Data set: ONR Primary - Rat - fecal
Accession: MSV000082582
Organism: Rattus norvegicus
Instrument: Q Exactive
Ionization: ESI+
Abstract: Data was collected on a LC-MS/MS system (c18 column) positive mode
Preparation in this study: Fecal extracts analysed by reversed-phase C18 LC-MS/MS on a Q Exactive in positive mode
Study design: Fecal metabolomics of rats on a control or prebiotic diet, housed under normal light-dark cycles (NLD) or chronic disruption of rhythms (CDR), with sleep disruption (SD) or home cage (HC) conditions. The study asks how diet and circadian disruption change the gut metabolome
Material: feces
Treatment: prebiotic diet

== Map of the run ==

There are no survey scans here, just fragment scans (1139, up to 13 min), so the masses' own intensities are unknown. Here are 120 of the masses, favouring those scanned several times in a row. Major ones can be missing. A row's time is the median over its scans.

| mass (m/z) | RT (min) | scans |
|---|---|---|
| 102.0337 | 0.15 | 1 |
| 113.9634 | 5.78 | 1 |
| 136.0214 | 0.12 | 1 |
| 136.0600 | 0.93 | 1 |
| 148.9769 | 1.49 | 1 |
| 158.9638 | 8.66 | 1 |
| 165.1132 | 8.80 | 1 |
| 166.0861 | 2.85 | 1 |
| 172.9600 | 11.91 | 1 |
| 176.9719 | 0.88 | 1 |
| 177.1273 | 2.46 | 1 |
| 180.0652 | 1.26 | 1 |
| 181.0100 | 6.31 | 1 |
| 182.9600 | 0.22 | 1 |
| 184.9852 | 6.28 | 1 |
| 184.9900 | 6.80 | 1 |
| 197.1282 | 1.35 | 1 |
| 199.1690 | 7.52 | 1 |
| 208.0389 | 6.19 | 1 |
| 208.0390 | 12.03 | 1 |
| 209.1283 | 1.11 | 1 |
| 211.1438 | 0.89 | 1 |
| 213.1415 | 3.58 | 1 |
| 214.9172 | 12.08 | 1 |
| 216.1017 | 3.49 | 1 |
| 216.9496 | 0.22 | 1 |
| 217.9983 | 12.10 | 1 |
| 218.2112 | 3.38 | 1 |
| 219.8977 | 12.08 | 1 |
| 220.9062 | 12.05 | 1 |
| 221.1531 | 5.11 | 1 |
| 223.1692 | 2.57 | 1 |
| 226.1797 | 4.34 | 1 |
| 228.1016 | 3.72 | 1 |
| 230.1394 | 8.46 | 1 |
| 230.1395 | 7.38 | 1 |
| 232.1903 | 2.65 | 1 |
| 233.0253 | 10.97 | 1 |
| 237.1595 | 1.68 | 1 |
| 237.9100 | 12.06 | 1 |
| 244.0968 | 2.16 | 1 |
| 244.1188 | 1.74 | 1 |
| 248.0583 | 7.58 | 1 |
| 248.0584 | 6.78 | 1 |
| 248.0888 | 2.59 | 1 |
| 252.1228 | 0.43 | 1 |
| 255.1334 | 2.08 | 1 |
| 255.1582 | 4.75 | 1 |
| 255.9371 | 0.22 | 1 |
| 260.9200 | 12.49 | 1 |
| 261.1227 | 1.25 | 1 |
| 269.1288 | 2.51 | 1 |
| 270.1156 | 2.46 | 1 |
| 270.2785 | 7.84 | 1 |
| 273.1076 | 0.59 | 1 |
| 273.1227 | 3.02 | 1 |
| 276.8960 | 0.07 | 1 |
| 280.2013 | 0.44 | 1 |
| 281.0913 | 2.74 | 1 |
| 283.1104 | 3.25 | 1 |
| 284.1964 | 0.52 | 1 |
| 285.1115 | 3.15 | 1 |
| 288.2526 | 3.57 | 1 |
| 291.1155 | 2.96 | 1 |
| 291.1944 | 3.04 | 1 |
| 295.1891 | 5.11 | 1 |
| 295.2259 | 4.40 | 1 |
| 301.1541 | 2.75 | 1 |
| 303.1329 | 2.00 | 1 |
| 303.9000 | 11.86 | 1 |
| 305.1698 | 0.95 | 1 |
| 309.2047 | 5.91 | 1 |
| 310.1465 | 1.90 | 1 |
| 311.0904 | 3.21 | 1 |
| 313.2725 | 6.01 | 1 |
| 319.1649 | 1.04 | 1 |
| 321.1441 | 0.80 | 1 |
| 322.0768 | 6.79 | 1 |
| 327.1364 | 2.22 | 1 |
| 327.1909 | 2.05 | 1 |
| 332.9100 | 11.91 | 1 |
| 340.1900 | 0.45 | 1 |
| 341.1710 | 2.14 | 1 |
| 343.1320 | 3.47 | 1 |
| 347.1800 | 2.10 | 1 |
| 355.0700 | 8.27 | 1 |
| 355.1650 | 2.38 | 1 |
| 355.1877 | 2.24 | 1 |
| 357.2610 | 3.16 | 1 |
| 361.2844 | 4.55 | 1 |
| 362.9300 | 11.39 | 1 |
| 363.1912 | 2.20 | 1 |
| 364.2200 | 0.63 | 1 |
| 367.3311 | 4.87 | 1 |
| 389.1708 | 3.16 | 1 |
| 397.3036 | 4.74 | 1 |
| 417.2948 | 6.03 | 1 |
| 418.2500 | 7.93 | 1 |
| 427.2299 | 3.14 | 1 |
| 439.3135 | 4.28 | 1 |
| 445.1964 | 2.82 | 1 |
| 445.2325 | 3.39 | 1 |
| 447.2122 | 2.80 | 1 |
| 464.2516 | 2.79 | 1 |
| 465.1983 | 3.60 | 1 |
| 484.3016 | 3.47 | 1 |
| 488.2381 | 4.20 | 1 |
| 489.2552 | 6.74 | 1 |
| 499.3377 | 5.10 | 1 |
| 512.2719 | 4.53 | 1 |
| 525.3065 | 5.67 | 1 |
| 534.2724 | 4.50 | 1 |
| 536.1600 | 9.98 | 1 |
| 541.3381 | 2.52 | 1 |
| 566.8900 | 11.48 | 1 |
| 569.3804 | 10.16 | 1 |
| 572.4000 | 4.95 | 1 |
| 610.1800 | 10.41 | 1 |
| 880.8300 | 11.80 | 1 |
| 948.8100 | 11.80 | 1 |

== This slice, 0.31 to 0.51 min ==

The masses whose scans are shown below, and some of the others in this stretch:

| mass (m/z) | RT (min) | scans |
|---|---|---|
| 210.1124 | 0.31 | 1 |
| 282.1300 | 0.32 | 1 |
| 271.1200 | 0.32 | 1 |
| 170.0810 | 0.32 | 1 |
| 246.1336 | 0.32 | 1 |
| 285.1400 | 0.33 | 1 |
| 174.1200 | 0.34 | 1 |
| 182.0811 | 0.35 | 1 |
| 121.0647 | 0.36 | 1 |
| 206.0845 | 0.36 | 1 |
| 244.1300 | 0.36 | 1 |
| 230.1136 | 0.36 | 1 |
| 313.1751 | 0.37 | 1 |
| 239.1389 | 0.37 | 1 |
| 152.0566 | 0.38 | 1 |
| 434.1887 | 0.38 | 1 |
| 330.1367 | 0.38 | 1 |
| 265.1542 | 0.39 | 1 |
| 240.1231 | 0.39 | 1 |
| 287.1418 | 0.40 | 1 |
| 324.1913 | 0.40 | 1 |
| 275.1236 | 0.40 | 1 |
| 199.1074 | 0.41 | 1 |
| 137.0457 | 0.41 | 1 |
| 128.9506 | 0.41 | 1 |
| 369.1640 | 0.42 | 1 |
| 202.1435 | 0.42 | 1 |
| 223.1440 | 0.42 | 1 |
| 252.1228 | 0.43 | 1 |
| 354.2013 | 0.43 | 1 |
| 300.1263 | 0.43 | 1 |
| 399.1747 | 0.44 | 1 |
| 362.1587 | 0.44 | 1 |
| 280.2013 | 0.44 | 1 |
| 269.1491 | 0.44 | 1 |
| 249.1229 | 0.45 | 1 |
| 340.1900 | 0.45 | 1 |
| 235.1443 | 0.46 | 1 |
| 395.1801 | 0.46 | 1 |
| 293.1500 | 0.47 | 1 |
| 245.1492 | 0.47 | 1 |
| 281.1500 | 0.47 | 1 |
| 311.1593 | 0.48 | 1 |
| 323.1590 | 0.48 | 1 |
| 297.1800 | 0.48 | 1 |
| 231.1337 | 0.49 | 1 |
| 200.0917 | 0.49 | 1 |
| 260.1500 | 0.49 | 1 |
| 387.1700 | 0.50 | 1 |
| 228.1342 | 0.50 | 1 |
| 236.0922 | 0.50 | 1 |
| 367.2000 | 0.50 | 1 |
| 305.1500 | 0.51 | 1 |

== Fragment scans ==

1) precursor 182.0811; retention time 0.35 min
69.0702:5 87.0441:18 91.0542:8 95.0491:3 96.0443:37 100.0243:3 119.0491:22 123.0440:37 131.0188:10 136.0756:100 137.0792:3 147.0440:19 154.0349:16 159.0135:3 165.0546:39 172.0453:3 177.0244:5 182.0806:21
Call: Level 3: C9H11NO3 | [M+H]+ | Tyrosine or isomer | NC(Cc1ccc(O)cc1)C(=O)O.
Peaks: m/z 91.0542 C7H7+ (C2H5NO3 lost); m/z 95.0491 C6H7O+ (C3H5NO2 lost); m/z 119.0491 C8H7O+ (CH5NO2 lost); m/z 123.0440 C7H7O2+ (C2H5NO lost); m/z 136.0756 C8H10NO+ (CH2O2 lost); m/z 147.0440 C9H7O2+ (H2O + NH3 lost); m/z 165.0546 C9H9O3+ (NH3 lost); m/z 182.0806 C9H12NO3+ precursor

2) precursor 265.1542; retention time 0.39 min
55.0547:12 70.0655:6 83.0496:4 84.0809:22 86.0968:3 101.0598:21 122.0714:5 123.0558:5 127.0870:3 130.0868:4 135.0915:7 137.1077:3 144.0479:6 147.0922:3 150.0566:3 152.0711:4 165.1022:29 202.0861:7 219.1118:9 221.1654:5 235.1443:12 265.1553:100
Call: The ion is C14H21N2O3+. Another ion of the same compound would help confirm this. Confidence 0.96.
Peaks: m/z 55.0547 C4H7+; m/z 70.0655 C4H8N+; m/z 83.0496 C5H7O+; m/z 84.0809 C5H10N+; m/z 86.0968 C5H12N+; m/z 101.0598 C5H9O2+; m/z 123.0558 C6H7N2O+; m/z 127.0870 C6H11N2O+; m/z 130.0868 C6H12NO2+; m/z 135.0915 C8H11N2+; m/z 137.1077 C8H13N2+; m/z 147.0922 C9H11N2+; m/z 152.0711 C8H10NO2+; m/z 165.1022 C9H13N2O+; m/z 202.0861 C12H12NO2+; m/z 219.1118 C12H15N2O2+ (C2H6O lost); m/z 221.1654 C13H21N2O+ (CO2 lost); m/z 235.1443 C13H19N2O2+ (CH2O lost); m/z 265.1553 C14H21N2O3+ precursor

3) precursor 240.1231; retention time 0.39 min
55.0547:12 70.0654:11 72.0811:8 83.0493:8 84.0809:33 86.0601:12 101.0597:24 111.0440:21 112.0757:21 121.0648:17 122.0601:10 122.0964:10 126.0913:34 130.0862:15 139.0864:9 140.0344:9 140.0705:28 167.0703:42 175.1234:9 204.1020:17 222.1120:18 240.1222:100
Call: The ion is C12H18NO4+. Confidence 0.98.
Peaks: m/z 55.0547 C4H7+; m/z 70.0654 C4H8N+; m/z 72.0811 C4H10N+; m/z 83.0493 C5H7O+; m/z 84.0809 C5H10N+; m/z 86.0601 C4H8NO+; m/z 101.0597 C5H9O2+; m/z 111.0440 C6H7O2+; m/z 112.0757 C6H10NO+; m/z 121.0648 C8H9O+; m/z 122.0601 C7H8NO+; m/z 122.0964 C8H12N+; m/z 126.0913 C7H12NO+; m/z 130.0862 C6H12NO2+; m/z 140.0344 C6H6NO3+; m/z 140.0705 C7H10NO2+; m/z 167.0703 C9H11O3+ (C3H7NO lost); m/z 204.1020 C12H14NO2+ (2 H2O lost); m/z 222.1120 C12H16NO3+ (H2O lost); m/z 240.1222 C12H18NO4+ precursor
Possible structures for C12H17NO4 [M+H]+ (probability): O=C(O)C1(NCc2ccc(CO)o2)CCCC1, p=14%; not listed, p=86%

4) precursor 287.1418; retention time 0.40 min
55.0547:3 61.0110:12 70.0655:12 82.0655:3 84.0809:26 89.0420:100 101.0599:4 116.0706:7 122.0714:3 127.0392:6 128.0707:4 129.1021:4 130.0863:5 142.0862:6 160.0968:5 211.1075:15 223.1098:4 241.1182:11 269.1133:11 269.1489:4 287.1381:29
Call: Tentative composition C13H23N2O3S+. Confidence 0.66.
Peaks: m/z 61.0110 C2H5S+; m/z 70.0655 C4H8N+; m/z 84.0809 C5H10N+; m/z 89.0420 C4H9S+; m/z 101.0599 C5H9O2+; m/z 116.0706 C5H10NO2+; m/z 127.0392 C6H7O3+; m/z 130.0863 C6H12NO2+; m/z 142.0862 C7H12NO2+; m/z 160.0968 C7H14NO3+; m/z 211.1075 C10H15N2O3+ (C3H8S lost)

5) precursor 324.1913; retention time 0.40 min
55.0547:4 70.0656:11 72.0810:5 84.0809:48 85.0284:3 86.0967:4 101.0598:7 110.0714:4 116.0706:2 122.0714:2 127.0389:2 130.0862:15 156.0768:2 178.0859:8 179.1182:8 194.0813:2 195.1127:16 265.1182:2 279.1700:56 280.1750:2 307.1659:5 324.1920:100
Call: Formula only (level 4): C16H25N3O4, [M+H]+.
Peaks: m/z 55.0547 C4H7+; m/z 70.0656 C4H8N+; m/z 72.0810 C4H10N+; m/z 84.0809 C5H10N+; m/z 85.0284 C4H5O2+; m/z 86.0967 C5H12N+; m/z 101.0598 C5H9O2+; m/z 110.0714 C5H8N3+; m/z 116.0706 C5H10NO2+; m/z 130.0862 C6H12NO2+; m/z 178.0859 C10H12NO2+; m/z 179.1182 C10H15N2O+; m/z 195.1127 C10H15N2O2+; m/z 279.1700 C15H23N2O3+ (CH3NO lost); m/z 307.1659 C16H23N2O4+ (NH3 lost); m/z 324.1920 C16H26N3O4+ precursor

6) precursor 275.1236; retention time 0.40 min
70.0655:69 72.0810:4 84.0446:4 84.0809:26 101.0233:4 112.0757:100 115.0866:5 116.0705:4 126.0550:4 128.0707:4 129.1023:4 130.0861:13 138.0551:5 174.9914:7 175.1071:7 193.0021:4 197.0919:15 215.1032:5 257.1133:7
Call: Ion C11H19N2O6+, likely [M+H]+ of C11H18N2O6; structure open. Confidence 0.98.
Peaks: m/z 70.0655 C4H8N+; m/z 84.0446 C4H6NO+; m/z 84.0809 C5H10N+; m/z 112.0757 C6H10NO+; m/z 115.0866 C5H11N2O+; m/z 116.0705 C5H10NO2+; m/z 129.1023 C6H13N2O+; m/z 130.0861 C6H12NO2+; m/z 138.0551 C7H8NO2+; m/z 175.1071 C7H15N2O3+; m/z 197.0919 C9H13N2O3+ (C2H6O3 lost); m/z 215.1032 C9H15N2O4+ (C2H4O2 lost); m/z 257.1133 C11H17N2O5+ (H2O lost)
Possible structures for C11H18N2O6 [M+H]+ (probability): CC(=O)NCCCC(NC(=O)CCC(=O)O)C(=O)O (in silico), p=9%; CC(=O)NC(CCCNC(=O)CCC(=O)O)C(=O)O (in silico), p=6%; not listed, p=85%

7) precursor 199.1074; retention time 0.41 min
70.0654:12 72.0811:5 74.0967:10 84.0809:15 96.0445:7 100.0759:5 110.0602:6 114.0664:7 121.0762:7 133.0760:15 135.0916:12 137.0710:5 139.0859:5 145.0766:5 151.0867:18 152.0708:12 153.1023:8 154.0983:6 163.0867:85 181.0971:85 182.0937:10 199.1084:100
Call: Appears at about the same time as scan 1, and the two masses fit one molecule, C9H11NO3, as [M+H]+ there and [M+NH4]+ here. So this ion is probably C9H15N2O3+.
Peaks: m/z 70.0654 C4H8N+; m/z 72.0811 C4H10N+; m/z 74.0967 C4H12N+; m/z 84.0809 C5H10N+; m/z 96.0445 C5H6NO+; m/z 100.0759 C5H10NO+ (C4H5NO2 lost); m/z 110.0602 C6H8NO+ (C3H7NO2 lost); m/z 121.0762 C7H9N2+ (C2H6O3 lost); m/z 133.0760 C8H9N2+; m/z 135.0916 C8H11N2+ (CH2O2 + H2O lost); m/z 137.0710 C7H9N2O+ (C2H6O2 lost); m/z 139.0859 C7H11N2O+ (C2H4O2 lost); m/z 145.0766 C9H9N2+ (3 H2O lost); m/z 151.0867 C8H11N2O+ (CH4O2 lost); m/z 152.0708 C8H10NO2+ (CH5NO lost); m/z 153.1023 C8H13N2O+ (CH2O2 lost); m/z 163.0867 C9H11N2O+ (2 H2O lost); m/z 181.0971 C9H13N2O2+ (H2O lost); m/z 199.1084 C9H15N2O3+ precursor
Possible structures for C9H14N2O3 [M+H]+ (probability): 2-Methyl-3-(2',3',4'-trihydroxybutyl)pyrazine, Cc1nccnc1CC(O)C(O)CO, p=8%; 4-(6-methylpyrazin-2-yl)butane-1,2,3-triol, Cc1cncc(CC(O)C(O)CO)n1, p=4%; not listed, p=88%

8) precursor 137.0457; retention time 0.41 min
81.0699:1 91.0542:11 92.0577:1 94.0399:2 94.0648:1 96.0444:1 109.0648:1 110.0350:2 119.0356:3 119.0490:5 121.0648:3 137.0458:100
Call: The ion is C5H5N4O+.

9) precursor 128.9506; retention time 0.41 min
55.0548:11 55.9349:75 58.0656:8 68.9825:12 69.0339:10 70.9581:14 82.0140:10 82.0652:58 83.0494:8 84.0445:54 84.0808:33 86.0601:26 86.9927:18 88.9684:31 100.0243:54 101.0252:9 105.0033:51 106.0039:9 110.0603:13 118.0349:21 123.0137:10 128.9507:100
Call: Likely iron adduct ion: FeC2H3NO2+. A better scan would help confirm this. Confidence 0.95.

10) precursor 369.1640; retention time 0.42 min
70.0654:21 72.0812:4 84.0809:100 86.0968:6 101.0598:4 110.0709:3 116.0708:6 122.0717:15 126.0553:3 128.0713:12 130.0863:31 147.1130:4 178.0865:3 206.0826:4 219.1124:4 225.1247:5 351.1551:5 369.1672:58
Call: Formula candidates: C17H25N2O7+, score 0.71. The first would be C17H24N2O7 as [M+H]+. Under C17H25N2O7+: assigned ions: 351.1551 C17H23N2O6+, 147.1130 C6H15N2O2+, 130.0863 C6H12NO2+, 128.0713 C6H10NO2+, 116.0708 C5H10NO2+, 101.0598 C5H9O2+, 86.0968 C5H12N+, 84.0809 C5H10N+, 70.0654 C4H8N+.

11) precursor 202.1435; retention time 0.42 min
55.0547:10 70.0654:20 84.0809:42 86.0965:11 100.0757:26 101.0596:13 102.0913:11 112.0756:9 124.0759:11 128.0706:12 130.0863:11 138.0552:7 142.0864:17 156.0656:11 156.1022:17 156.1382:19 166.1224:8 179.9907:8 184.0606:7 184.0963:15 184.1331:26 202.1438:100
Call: Ion C10H20NO3+, likely [M+H]+ of C10H19NO3; structure open. Confidence 0.78.
Peaks: m/z 55.0547 C4H7+; m/z 70.0654 C4H8N+; m/z 84.0809 C5H10N+; m/z 86.0965 C5H12N+; m/z 100.0757 C5H10NO+; m/z 101.0596 C5H9O2+; m/z 102.0913 C5H12NO+; m/z 112.0756 C6H10NO+ (C4H10O2 lost); m/z 124.0759 C7H10NO+; m/z 128.0706 C6H10NO2+ (C4H10O lost); m/z 130.0863 C6H12NO2+ (C4H8O lost); m/z 142.0864 C7H12NO2+ (C3H8O lost); m/z 156.1022 C8H14NO2+ (C2H6O lost); m/z 156.1382 C9H18NO+ (CH2O2 lost); m/z 166.1224 C10H16NO+ (2 H2O lost); m/z 184.1331 C10H18NO2+ (H2O lost); m/z 202.1438 C10H20NO3+ precursor
Possible structures for C10H19NO3 [M+H]+ (probability): CC(=O)CC(C)NC(C(=O)O)C(C)C, p=10%; not listed, p=90%

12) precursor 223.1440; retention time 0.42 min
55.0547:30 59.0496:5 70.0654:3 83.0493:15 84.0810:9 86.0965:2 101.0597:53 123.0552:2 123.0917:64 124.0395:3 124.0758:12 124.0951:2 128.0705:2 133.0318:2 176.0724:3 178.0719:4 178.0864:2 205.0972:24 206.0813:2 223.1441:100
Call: Tentative composition C12H19N2O2+. Confidence 0.64.
Peaks: m/z 55.0547 C4H7+; m/z 59.0496 C3H7O+; m/z 70.0654 C4H8N+; m/z 83.0493 C5H7O+; m/z 84.0810 C5H10N+; m/z 101.0597 C5H9O2+; m/z 123.0917 C7H11N2+; m/z 124.0395 C6H6NO2+ (C6H13N lost); m/z 124.0758 C7H10NO+ (C5H9NO lost); m/z 223.1441 C12H19N2O2+ precursor

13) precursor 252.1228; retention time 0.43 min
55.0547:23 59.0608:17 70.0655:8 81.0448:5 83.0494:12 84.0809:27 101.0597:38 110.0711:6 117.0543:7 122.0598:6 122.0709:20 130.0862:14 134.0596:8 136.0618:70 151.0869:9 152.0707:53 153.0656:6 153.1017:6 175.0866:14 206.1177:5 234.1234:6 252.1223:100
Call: The ion is C13H18NO4+. Confidence 0.99.
Peaks: m/z 55.0547 C4H7+; m/z 70.0655 C4H8N+; m/z 83.0494 C5H7O+; m/z 84.0809 C5H10N+; m/z 101.0597 C5H9O2+; m/z 117.0543 C5H9O3+; m/z 122.0598 C7H8NO+; m/z 130.0862 C6H12NO2+; m/z 134.0596 C8H8NO+; m/z 152.0707 C8H10NO2+; m/z 206.1177 C12H16NO2+ (CH2O2 lost); m/z 252.1223 C13H18NO4+ precursor

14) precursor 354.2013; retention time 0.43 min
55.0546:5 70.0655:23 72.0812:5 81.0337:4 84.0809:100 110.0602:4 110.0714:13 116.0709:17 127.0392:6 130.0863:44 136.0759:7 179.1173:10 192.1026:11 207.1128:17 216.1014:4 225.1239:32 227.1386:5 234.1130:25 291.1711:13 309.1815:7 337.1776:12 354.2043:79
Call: Tentative composition C17H28N3O5+. Confidence 0.53.
Peaks: m/z 55.0546 C4H7+; m/z 70.0655 C4H8N+; m/z 72.0812 C4H10N+; m/z 81.0337 C5H5O+; m/z 84.0809 C5H10N+; m/z 110.0602 C6H8NO+; m/z 110.0714 C5H8N3+; m/z 116.0709 C5H10NO2+; m/z 127.0392 C6H7O3+; m/z 130.0863 C6H12NO2+; m/z 136.0759 C8H10NO+; m/z 179.1173 C10H15N2O+; m/z 192.1026 C11H14NO2+; m/z 207.1128 C11H15N2O2+; m/z 225.1239 C11H17N2O3+; m/z 227.1386 C11H19N2O3+; m/z 234.1130 C13H16NO3+; m/z 291.1711 C16H23N2O3+ (CH5NO2 lost); m/z 309.1815 C16H25N2O4+ (CH3NO lost); m/z 337.1776 C17H25N2O5+ (NH3 lost); m/z 354.2043 C17H28N3O5+ precursor

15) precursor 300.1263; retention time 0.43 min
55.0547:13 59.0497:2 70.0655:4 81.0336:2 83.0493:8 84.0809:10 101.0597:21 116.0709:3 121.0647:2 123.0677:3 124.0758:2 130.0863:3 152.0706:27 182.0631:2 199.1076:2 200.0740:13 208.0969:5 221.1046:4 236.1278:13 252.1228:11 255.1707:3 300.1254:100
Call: Formula candidates: C14H22NO4S+, score 0.66. The first would be C14H21NO4S as [M+H]+. Under C14H22NO4S+: assigned product ions: 252.1228 C13H18NO4+, 236.1278 C13H18NO3+, 208.0969 C11H14NO3+, 200.0740 C9H14NO2S+, 182.0631 C9H12NOS+, 152.0706 C8H10NO2+, 130.0863 C6H12NO2+, 124.0758 C7H10NO+, 121.0647 C8H9O+, 116.0709 C5H10NO2+, 101.0597 C5H9O2+, 84.0809 C5H10N+, 83.0493 C5H7O+, 81.0336 C5H5O+, 70.0655 C4H8N+, 59.0497 C3H7O+, 55.0547 C4H7+. Neutral losses: CH4S to 252.1228.

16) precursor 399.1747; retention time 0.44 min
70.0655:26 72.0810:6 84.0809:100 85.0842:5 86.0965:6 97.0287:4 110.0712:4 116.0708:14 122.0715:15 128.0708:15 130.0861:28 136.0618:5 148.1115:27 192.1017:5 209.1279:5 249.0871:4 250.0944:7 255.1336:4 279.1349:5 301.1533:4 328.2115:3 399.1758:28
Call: By mass alone: 148.1115 C10H14N+, 128.0708 C6H10NO2+, 116.0708 C5H10NO2+, 86.0965 C5H12N+, 84.0809 C5H10N+, 72.0810 C4H10N+, 70.0655 C4H8N+.

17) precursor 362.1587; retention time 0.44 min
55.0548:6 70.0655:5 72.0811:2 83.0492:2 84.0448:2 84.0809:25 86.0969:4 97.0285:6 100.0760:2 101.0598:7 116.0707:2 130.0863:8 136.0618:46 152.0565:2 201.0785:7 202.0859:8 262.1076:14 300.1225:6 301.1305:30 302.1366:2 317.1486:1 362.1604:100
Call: By mass alone: 130.0863 C6H12NO2+, 101.0598 C5H9O2+, 97.0285 C5H5O2+, 86.0969 C5H12N+, 84.0809 C5H10N+, 72.0811 C4H10N+, 70.0655 C4H8N+, 55.0548 C4H7+.

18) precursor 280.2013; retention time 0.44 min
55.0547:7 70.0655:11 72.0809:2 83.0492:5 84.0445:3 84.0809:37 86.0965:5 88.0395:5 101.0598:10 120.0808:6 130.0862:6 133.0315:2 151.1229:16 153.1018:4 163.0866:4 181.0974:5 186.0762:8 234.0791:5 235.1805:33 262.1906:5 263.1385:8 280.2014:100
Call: Tentative composition C15H26N3O2+. Confidence 0.61.
Peaks: m/z 55.0547 C4H7+; m/z 70.0655 C4H8N+; m/z 72.0809 C4H10N+; m/z 83.0492 C5H7O+; m/z 84.0445 C4H6NO+; m/z 84.0809 C5H10N+; m/z 86.0965 C5H12N+; m/z 88.0395 C3H6NO2+; m/z 101.0598 C5H9O2+; m/z 120.0808 C8H10N+; m/z 130.0862 C6H12NO2+; m/z 151.1229 C9H15N2+; m/z 153.1018 C8H13N2O+; m/z 163.0866 C9H11N2O+; m/z 181.0974 C9H13N2O2+ (C6H13N lost); m/z 235.1805 C14H23N2O+ (CH3NO lost); m/z 262.1906 C15H24N3O+ (H2O lost); m/z 280.2014 C15H26N3O2+ precursor

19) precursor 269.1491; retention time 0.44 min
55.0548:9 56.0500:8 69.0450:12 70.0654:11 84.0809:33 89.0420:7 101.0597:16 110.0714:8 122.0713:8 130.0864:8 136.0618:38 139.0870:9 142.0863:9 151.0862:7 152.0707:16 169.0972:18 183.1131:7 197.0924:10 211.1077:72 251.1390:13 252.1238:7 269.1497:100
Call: Tentative composition C13H21N2O4+. Confidence 0.78.
Peaks: m/z 55.0548 C4H7+; m/z 56.0500 C3H6N+; m/z 69.0450 C3H5N2+; m/z 70.0654 C4H8N+; m/z 84.0809 C5H10N+; m/z 101.0597 C5H9O2+; m/z 130.0864 C6H12NO2+; m/z 139.0870 C7H11N2O+; m/z 142.0863 C7H12NO2+; m/z 151.0862 C8H11N2O+; m/z 152.0707 C8H10NO2+; m/z 169.0972 C8H13N2O2+; m/z 183.1131 C9H15N2O2+ (C4H6O2 lost); m/z 197.0924 C9H13N2O3+ (C4H8O lost); m/z 211.1077 C10H15N2O3+ (C3H6O lost); m/z 251.1390 C13H19N2O3+ (H2O lost); m/z 252.1238 C13H18NO4+ (NH3 lost); m/z 269.1497 C13H21N2O4+ precursor

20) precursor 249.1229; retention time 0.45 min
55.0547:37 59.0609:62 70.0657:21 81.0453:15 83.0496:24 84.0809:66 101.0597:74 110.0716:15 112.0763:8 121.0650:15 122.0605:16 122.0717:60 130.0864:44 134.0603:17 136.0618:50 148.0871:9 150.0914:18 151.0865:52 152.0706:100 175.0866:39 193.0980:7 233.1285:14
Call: Tentative composition C13H17N2O3+. A better scan would help confirm this. Confidence 0.80.
Peaks: m/z 55.0547 C4H7+; m/z 59.0609 C2H7N2+; m/z 70.0657 C4H8N+; m/z 81.0453 C4H5N2+; m/z 83.0496 C5H7O+; m/z 84.0809 C5H10N+; m/z 101.0597 C5H9O2+; m/z 112.0763 C6H10NO+; m/z 121.0650 C8H9O+; m/z 122.0605 C7H8NO+; m/z 122.0717 C8H10O+•; m/z 130.0864 C6H12NO2+; m/z 134.0603 C8H8NO+; m/z 150.0914 C9H12NO+ (C4H5NO2 lost); m/z 151.0865 C8H11N2O+ (C5H6O2 lost); m/z 152.0706 C8H10NO2+ (C5H7NO lost); m/z 175.0866 C10H11N2O+ (C3H6O2 lost); m/z 193.0980 C10H13N2O2+ (C3H4O lost)

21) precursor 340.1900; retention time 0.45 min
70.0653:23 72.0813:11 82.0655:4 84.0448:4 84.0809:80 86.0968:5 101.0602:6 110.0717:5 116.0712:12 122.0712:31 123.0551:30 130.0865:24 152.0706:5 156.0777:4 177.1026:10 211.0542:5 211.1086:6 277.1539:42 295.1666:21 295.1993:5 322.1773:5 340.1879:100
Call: By mass alone: 152.0706 C8H10NO2+, 130.0865 C6H12NO2+, 122.0712 C6H8N3+, 116.0712 C5H10NO2+, 101.0602 C5H9O2+, 86.0968 C5H12N+, 84.0809 C5H10N+, 84.0448 C4H6NO+, 72.0813 C4H10N+, 70.0653 C4H8N+.

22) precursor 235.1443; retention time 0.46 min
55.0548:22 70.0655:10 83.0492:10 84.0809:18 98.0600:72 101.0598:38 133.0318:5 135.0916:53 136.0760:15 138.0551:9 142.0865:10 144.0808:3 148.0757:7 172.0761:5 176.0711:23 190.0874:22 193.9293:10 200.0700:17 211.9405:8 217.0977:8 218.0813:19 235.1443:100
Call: Tentative composition C13H19N2O2+. The call may need more than this one scan. Confidence 0.79.
Peaks: m/z 55.0548 C4H7+; m/z 70.0655 C4H8N+; m/z 83.0492 C5H7O+; m/z 84.0809 C5H10N+; m/z 98.0600 C5H8NO+; m/z 101.0598 C5H9O2+; m/z 135.0916 C8H11N2+; m/z 136.0760 C8H10NO+ (C5H9NO lost); m/z 138.0551 C7H8NO2+ (C6H11N lost); m/z 142.0865 C7H12NO2+ (C6H7N lost); m/z 148.0757 C9H10NO+ (C4H9NO lost); m/z 172.0761 C11H10NO+; m/z 176.0711 C10H10NO2+ (C3H9N lost); m/z 235.1443 C13H19N2O2+ precursor

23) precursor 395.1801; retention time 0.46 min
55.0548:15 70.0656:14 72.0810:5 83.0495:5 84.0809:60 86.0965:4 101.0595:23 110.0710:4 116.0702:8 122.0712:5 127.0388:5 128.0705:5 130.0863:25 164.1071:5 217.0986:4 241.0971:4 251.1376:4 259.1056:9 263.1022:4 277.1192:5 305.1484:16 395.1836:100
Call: Formula candidates: C19H27N2O7+, score 0.42. By mass alone: 164.1071 C10H14NO+, 130.0863 C6H12NO2+, 116.0702 C5H10NO2+, 110.0710 C5H8N3+, 86.0965 C5H12N+, 84.0809 C5H10N+, 83.0495 C5H7O+, 72.0810 C4H10N+, 70.0656 C4H8N+, 55.0548 C4H7+.

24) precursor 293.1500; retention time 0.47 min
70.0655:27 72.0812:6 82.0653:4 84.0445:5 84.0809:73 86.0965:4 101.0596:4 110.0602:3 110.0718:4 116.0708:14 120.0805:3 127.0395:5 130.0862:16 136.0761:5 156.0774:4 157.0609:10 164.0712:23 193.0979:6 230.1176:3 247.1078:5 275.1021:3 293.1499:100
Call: Formula candidates: C15H21N2O4+, score 0.20. By mass alone: 157.0609 C6H9N2O3+, 136.0761 C8H10NO+, 127.0395 C6H7O3+, 116.0708 C5H10NO2+, 86.0965 C5H12N+, 84.0809 C5H10N+, 84.0445 C4H6NO+, 72.0812 C4H10N+, 70.0655 C4H8N+.

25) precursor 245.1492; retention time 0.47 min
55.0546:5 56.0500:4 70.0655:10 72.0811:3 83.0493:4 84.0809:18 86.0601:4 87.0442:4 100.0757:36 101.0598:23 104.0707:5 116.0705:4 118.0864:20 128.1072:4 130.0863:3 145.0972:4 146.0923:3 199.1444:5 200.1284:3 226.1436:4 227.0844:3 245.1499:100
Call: The ion is C11H21N2O4+. Confidence 1.00.
Peaks: m/z 55.0546 C4H7+; m/z 56.0500 C3H6N+; m/z 70.0655 C4H8N+; m/z 72.0811 C4H10N+; m/z 83.0493 C5H7O+; m/z 84.0809 C5H10N+; m/z 86.0601 C4H8NO+; m/z 87.0442 C4H7O2+; m/z 100.0757 C5H10NO+; m/z 101.0598 C5H9O2+; m/z 104.0707 C4H10NO2+; m/z 116.0705 C5H10NO2+; m/z 118.0864 C5H12NO2+; m/z 128.1072 C7H14NO+; m/z 130.0863 C6H12NO2+; m/z 145.0972 C6H13N2O2+; m/z 199.1444 C10H19N2O2+ (CH2O2 lost); m/z 200.1284 C10H18NO3+ (CH3NO lost); m/z 245.1499 C11H21N2O4+ precursor

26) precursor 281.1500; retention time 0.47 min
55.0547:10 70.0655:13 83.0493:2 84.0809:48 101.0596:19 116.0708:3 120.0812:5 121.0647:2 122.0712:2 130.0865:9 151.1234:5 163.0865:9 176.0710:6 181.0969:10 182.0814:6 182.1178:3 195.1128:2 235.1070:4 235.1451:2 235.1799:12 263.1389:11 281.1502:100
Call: Ion C14H21N2O4+, likely [M+H]+ of C14H20N2O4; structure open. Confidence 0.72.
Peaks: m/z 55.0547 C4H7+; m/z 70.0655 C4H8N+; m/z 83.0493 C5H7O+; m/z 84.0809 C5H10N+; m/z 101.0596 C5H9O2+; m/z 116.0708 C5H10NO2+; m/z 120.0812 C8H10N+; m/z 121.0647 C8H9O+; m/z 130.0865 C6H12NO2+; m/z 151.1234 C9H15N2+; m/z 163.0865 C9H11N2O+; m/z 176.0710 C10H10NO2+; m/z 181.0969 C9H13N2O2+; m/z 182.0814 C9H12NO3+ (C5H9NO lost); m/z 182.1178 C10H16NO2+ (C4H5NO2 lost); m/z 195.1128 C10H15N2O2+ (C4H6O2 lost); m/z 235.1070 C12H15N2O3+ (C2H6O lost); m/z 235.1451 C13H19N2O2+ (CH2O2 lost); m/z 263.1389 C14H19N2O3+ (H2O lost); m/z 281.1502 C14H21N2O4+ precursor
Possible structures for C14H20N2O4 [M+H]+ (probability): 2-(5-aminopentanoylamino)-3-(4-hydroxyphenyl)propanoic acid, NCCCCC(=O)NC(Cc1ccc(O)cc1)C(=O)O, p=31%; Val-Tyr, CC(C)C(N)C(=O)NC(Cc1ccc(O)cc1)C(=O)O, p=8%; not listed, p=61%

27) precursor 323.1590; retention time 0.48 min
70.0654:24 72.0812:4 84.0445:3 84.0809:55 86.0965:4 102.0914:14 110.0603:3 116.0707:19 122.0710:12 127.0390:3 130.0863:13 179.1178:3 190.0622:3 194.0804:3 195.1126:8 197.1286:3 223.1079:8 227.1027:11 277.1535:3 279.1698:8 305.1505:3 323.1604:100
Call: The ion is C16H23N2O5+. Confidence 0.91.
Peaks: m/z 70.0654 C4H8N+; m/z 72.0812 C4H10N+; m/z 84.0445 C4H6NO+; m/z 84.0809 C5H10N+; m/z 86.0965 C5H12N+; m/z 102.0914 C5H12NO+; m/z 110.0603 C6H8NO+; m/z 116.0707 C5H10NO2+; m/z 127.0390 C6H7O3+; m/z 130.0863 C6H12NO2+; m/z 179.1178 C10H15N2O+; m/z 194.0804 C10H12NO3+; m/z 195.1126 C10H15N2O2+; m/z 197.1286 C10H17N2O2+; m/z 223.1079 C11H15N2O3+; m/z 227.1027 C10H15N2O4+ (C6H8O lost); m/z 277.1535 C15H21N2O3+ (CH2O2 lost); m/z 279.1698 C15H23N2O3+ (CO2 lost); m/z 305.1505 C16H21N2O4+ (H2O lost); m/z 323.1604 C16H23N2O5+ precursor

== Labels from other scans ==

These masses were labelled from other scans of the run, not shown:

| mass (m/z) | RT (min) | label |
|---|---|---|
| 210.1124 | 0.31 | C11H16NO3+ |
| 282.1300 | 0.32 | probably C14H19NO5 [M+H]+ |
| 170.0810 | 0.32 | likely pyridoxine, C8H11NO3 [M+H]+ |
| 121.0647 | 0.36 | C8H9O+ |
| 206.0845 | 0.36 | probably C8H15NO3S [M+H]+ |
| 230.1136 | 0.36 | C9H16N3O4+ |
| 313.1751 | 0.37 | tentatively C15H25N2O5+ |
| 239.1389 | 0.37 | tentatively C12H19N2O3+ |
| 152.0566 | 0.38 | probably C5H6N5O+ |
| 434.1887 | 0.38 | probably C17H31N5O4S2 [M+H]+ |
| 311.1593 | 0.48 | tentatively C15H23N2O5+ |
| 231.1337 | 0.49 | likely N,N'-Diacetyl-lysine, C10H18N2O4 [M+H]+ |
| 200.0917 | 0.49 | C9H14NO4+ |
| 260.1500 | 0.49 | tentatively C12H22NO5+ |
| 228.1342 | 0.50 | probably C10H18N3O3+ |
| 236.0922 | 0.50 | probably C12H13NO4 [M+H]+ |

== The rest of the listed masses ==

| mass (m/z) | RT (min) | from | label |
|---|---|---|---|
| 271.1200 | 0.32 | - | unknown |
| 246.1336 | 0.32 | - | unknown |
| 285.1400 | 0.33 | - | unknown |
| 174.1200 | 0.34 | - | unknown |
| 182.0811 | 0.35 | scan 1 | tentatively Tyrosine or an isomer, C9H11NO3 [M+H]+ |
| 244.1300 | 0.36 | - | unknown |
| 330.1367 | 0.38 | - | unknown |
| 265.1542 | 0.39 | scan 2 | probably C14H21N2O3+ |
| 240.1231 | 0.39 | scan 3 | C12H18NO4+ |
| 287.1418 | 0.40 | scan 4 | tentatively C13H23N2O3S+ |
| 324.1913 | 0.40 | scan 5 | probably C16H25N3O4 [M+H]+ |
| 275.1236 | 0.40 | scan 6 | probably C11H18N2O6 [M+H]+ |
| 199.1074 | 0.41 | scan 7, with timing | probably [M+NH4]+ of the molecule that gives 182.0811 (tentatively Tyrosine or an isomer) |
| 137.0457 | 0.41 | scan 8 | probably C5H5N4O+ |
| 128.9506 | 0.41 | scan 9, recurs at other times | probably an iron adduct ion (perhaps background, or a peak's tail) |
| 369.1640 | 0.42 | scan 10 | unknown |
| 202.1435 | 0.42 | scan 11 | probably C10H19NO3 [M+H]+ |
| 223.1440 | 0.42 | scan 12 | tentatively C12H19N2O2+ |
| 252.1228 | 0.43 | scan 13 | C13H18NO4+ |
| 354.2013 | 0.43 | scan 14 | tentatively C17H28N3O5+ |
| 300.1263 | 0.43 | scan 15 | unknown |
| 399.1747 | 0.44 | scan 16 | unknown |
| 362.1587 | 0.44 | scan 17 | unknown |
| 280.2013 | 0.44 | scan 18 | tentatively C15H26N3O2+ |
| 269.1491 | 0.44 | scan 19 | tentatively C13H21N2O4+ |
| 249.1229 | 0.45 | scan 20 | tentatively C13H17N2O3+ |
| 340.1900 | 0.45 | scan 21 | unknown |
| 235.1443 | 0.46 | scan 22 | tentatively C13H19N2O2+ |
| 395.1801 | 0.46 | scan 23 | unknown |
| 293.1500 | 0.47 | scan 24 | unknown |
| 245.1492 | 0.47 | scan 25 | C11H21N2O4+ |
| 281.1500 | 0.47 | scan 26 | probably C14H20N2O4 [M+H]+ |
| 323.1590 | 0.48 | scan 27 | C16H23N2O5+ |
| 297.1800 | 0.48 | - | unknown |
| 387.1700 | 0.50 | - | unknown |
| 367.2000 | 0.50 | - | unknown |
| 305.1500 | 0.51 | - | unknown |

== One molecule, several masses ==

- At 0.35 min, 2 masses probably come from one molecule, tentatively Tyrosine or an isomer (C9H11NO3): 182.0811 [M+H]+ and 199.1074 [M+NH4]+.